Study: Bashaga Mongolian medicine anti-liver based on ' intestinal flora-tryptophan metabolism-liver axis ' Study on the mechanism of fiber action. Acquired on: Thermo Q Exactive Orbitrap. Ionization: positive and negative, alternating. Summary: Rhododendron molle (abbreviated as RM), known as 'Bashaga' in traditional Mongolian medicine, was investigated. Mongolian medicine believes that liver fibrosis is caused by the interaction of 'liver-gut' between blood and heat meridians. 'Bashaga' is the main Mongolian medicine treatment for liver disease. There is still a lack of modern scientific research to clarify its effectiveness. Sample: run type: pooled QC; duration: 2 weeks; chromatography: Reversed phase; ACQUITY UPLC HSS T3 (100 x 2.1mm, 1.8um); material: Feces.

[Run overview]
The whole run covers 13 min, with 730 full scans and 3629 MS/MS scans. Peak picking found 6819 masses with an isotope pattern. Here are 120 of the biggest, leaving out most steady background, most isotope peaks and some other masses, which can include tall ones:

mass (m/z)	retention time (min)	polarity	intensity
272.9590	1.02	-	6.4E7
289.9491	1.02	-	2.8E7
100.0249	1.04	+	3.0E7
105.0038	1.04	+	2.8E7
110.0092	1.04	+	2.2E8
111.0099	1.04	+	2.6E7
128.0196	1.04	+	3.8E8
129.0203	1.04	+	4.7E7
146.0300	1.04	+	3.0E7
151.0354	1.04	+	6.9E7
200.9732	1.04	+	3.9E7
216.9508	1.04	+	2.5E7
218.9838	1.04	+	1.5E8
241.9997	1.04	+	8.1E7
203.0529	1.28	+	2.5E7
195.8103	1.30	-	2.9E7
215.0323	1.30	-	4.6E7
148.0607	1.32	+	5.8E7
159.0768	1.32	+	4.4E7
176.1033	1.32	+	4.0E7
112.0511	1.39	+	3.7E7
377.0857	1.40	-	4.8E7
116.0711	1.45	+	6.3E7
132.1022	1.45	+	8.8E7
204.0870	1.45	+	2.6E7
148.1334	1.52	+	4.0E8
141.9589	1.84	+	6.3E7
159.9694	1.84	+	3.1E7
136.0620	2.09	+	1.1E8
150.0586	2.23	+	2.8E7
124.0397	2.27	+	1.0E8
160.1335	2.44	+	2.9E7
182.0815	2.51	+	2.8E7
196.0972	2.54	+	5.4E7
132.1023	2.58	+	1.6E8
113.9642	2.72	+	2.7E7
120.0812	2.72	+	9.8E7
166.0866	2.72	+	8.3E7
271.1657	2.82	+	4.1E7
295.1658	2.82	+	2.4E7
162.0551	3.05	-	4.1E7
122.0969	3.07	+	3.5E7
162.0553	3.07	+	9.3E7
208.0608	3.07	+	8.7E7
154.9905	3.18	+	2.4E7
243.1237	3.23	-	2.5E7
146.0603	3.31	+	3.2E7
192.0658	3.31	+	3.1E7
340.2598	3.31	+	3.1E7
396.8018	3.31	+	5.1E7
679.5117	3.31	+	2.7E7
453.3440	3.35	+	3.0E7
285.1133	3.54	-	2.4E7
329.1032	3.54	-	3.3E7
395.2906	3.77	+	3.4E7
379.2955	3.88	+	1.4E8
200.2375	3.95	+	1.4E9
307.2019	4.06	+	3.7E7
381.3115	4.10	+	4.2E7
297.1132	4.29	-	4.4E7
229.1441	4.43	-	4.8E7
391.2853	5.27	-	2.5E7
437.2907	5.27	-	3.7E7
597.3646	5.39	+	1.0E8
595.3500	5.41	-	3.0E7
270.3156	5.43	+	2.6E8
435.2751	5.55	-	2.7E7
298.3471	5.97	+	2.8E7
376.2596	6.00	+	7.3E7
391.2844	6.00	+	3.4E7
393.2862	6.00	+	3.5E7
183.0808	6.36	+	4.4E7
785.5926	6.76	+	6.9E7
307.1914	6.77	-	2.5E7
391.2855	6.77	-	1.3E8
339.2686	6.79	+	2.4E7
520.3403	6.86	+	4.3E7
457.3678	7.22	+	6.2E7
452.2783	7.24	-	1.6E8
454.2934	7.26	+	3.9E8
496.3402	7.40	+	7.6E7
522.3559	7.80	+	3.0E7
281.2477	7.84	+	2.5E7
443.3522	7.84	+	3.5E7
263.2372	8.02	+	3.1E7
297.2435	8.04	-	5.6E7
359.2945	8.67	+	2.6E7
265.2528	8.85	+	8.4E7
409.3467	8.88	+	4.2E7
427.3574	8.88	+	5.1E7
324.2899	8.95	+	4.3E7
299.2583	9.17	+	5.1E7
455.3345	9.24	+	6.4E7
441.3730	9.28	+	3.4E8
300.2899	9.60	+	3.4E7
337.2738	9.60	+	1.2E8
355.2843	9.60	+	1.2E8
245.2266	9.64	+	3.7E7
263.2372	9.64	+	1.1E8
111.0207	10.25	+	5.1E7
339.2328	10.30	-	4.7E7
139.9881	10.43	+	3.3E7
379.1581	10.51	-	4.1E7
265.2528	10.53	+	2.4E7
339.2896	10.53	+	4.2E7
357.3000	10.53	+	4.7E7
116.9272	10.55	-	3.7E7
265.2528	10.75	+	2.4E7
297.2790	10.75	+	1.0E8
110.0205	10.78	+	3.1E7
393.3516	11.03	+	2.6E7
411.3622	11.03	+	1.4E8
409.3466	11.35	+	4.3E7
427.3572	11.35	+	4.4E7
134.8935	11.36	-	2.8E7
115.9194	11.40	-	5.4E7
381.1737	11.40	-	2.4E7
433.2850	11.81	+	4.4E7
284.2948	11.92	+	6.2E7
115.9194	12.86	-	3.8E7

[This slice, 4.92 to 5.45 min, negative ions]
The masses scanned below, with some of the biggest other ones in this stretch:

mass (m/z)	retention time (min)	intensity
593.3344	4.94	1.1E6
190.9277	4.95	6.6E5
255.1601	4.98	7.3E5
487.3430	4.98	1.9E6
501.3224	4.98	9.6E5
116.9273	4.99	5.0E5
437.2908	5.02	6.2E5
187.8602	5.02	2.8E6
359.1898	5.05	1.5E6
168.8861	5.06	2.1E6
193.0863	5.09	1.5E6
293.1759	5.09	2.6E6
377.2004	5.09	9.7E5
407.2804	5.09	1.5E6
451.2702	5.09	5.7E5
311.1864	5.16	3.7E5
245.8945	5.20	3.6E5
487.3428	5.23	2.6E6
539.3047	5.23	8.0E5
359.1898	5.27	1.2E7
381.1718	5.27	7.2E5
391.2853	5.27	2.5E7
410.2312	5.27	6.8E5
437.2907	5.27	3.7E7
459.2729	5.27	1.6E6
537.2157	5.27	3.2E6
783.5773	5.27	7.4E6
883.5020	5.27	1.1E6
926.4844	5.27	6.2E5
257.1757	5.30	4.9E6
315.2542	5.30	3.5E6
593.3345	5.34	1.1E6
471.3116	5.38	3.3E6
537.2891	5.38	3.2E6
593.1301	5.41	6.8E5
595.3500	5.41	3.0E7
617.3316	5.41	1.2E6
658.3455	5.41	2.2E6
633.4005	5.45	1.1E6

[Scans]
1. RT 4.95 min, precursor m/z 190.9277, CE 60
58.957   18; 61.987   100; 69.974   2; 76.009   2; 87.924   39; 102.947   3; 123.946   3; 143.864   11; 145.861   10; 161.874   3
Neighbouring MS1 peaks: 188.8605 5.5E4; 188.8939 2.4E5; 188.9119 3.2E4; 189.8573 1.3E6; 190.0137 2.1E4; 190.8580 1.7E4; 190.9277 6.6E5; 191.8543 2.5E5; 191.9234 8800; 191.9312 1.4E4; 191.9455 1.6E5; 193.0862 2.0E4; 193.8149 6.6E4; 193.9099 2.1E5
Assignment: Likely inorganic or metal-containing ion. (p = 0.80)

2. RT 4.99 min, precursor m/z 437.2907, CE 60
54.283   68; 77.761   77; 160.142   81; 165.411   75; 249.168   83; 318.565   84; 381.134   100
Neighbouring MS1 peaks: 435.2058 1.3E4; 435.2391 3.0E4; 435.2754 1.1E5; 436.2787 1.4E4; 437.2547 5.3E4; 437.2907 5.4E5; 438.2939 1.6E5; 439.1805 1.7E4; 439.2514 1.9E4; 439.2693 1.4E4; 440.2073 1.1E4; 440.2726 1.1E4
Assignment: Composition C25H41O6-; not identified further. This scan alone may not settle the call. Much of the strong signal is not assigned to this ion.

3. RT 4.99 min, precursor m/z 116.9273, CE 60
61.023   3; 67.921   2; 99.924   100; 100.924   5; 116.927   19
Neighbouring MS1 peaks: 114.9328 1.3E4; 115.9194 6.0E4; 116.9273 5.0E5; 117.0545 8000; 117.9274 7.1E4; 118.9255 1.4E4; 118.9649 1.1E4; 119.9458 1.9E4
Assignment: Likely inorganic or metal-containing ion. (p = 0.65)

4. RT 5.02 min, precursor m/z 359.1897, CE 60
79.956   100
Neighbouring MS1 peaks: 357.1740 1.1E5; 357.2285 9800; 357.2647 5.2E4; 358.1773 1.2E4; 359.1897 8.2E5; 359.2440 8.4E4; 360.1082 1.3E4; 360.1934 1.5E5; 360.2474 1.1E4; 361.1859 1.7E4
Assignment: Best ion formula, uncertain: C18H31O5S-. Another ion of the same compound would help confirm this.

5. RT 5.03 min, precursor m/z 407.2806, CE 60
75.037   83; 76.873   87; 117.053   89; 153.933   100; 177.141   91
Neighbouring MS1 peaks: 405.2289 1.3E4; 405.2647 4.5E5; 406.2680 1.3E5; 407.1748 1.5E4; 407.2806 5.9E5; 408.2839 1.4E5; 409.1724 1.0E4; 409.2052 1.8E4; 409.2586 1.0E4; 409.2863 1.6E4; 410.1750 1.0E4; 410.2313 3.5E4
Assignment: Best ion formula, uncertain: C24H39O5-. Much of the strong signal is not assigned to this ion.

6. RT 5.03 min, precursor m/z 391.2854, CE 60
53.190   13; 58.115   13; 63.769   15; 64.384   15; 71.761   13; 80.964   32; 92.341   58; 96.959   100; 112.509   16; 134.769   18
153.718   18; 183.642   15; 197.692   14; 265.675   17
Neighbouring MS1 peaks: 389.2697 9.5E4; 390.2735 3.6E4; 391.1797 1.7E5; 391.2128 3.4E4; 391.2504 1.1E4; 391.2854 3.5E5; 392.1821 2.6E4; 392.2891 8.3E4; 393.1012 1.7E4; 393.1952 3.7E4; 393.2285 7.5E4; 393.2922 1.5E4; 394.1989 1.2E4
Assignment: Best ion formula, uncertain: C24H39O4-. This scan alone may not settle the call. Much of the strong signal is not assigned to this ion.

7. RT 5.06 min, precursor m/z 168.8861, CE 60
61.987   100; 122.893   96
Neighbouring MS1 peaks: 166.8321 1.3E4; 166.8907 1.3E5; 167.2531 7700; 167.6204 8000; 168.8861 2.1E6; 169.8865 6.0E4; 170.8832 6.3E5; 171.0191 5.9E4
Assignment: Likely inorganic or metal-containing ion. (p = 0.80)

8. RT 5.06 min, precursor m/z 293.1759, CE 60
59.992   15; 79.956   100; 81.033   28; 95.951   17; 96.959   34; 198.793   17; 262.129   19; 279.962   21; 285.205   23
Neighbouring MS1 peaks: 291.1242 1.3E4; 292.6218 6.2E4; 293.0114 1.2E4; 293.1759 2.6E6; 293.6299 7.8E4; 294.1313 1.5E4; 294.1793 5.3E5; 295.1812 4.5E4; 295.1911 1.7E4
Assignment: Best ion formula, uncertain: C17H25O4-. Much of the strong signal is not assigned to this ion.

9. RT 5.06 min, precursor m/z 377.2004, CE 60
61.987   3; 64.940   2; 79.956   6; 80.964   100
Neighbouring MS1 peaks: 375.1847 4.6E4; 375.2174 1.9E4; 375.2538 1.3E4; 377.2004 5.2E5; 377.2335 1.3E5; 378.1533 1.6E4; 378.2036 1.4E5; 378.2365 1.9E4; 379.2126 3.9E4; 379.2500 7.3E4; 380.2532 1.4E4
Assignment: Best ion formula, uncertain: C18H33O6S-. This scan alone may not settle the call.

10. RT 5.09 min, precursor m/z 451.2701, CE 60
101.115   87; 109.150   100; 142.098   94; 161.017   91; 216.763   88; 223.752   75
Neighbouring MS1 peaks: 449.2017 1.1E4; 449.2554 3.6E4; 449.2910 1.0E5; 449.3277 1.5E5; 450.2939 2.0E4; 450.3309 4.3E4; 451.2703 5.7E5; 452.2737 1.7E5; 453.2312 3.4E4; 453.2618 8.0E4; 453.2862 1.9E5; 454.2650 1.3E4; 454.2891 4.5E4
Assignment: Best ion formula, uncertain: C25H39O7-. Another ion of the same compound would help confirm this. Much of the strong signal is not assigned to this ion.

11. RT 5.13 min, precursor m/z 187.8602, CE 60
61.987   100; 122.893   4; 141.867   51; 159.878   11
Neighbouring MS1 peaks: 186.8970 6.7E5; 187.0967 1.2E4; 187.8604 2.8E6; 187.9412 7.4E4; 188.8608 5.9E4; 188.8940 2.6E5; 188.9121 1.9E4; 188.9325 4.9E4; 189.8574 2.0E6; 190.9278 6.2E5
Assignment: Likely inorganic or metal-containing ion. (p = 0.80)

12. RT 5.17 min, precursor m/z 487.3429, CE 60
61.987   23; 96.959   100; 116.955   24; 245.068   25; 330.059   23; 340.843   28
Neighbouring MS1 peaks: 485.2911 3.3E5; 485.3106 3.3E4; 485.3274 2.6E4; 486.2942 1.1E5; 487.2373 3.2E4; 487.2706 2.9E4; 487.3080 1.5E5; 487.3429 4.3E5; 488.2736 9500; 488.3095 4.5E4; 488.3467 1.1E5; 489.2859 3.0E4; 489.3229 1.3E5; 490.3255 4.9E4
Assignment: Best ion formula, uncertain: C30H47O5-. This scan alone may not settle the call. Much of the strong signal is not assigned to this ion.

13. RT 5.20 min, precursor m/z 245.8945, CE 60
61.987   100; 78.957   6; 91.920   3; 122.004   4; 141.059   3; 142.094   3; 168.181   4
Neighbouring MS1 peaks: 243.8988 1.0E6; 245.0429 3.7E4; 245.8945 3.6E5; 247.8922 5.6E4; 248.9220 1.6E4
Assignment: Likely inorganic or metal-containing ion. (p = 0.65)

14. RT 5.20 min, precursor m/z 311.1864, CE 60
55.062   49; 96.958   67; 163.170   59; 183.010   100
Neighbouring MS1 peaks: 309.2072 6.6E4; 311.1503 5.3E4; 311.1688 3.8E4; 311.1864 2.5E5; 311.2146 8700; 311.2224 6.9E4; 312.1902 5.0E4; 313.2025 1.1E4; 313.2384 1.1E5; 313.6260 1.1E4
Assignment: Best ion formula, uncertain: C17H27O5-. Much of the strong signal is not assigned to this ion.

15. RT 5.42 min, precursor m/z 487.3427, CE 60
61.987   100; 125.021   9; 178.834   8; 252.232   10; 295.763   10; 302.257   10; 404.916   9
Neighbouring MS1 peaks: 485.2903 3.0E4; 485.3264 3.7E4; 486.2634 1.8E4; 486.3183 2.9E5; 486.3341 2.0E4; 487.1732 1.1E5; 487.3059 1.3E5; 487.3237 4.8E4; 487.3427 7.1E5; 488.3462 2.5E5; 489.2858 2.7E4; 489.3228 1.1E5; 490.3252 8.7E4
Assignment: Best ion formula, uncertain: C30H47O5-. This scan alone may not settle the call. Much of the strong signal is not assigned to this ion.

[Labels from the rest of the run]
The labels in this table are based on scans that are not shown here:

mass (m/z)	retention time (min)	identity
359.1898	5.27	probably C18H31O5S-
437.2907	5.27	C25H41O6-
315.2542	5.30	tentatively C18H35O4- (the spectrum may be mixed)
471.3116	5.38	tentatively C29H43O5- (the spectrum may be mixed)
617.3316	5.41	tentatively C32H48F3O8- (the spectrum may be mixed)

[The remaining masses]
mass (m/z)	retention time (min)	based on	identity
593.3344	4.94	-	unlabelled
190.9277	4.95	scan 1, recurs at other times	probably an inorganic or metal-containing ion (perhaps background, or a peak's tail)
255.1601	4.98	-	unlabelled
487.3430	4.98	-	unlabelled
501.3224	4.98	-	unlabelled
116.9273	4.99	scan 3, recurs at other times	probably an inorganic or metal-containing ion (perhaps background, or a peak's tail)
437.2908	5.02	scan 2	probably C25H41O6- (the spectrum may be mixed)
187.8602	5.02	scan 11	probably an inorganic or metal-containing ion
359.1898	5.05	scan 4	tentatively C18H31O5S-
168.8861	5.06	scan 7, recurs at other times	probably an inorganic or metal-containing ion (perhaps background, or a peak's tail)
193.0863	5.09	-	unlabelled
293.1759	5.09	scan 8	tentatively C17H25O4- (the spectrum may be mixed)
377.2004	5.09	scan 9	tentatively C18H33O6S-
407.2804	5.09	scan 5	tentatively C24H39O5- (the spectrum may be mixed)
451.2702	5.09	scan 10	tentatively C25H39O7- (the spectrum may be mixed)
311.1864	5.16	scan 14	tentatively C17H27O5- (the spectrum may be mixed)
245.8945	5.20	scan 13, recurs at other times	probably an inorganic or metal-containing ion (perhaps background, or a peak's tail)
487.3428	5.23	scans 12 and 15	tentatively C30H47O5- (the spectrum may be mixed)
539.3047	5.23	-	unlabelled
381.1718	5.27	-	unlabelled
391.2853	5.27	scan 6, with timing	probably [M-H]- of the molecule that gives 437.2907 (C24H40O4)
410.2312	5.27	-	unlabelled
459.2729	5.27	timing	probably [M-H+HCOONa]- of the molecule that gives 437.2907 (C24H40O4)
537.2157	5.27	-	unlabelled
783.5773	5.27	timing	probably [2M-H]- of the molecule that gives 437.2907 (C24H40O4)
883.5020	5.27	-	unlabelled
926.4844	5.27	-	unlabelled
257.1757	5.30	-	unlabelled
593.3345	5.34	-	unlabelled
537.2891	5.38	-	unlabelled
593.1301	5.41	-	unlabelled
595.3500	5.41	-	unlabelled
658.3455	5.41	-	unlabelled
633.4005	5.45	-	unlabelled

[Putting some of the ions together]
- At 5.27 min, 4 masses probably come from one molecule, C24H40O4: 437.2907 [M+HCOO]-, 391.2853 [M-H]-, 459.2729 [M-H+HCOONa]- and 783.5773 [2M-H]-.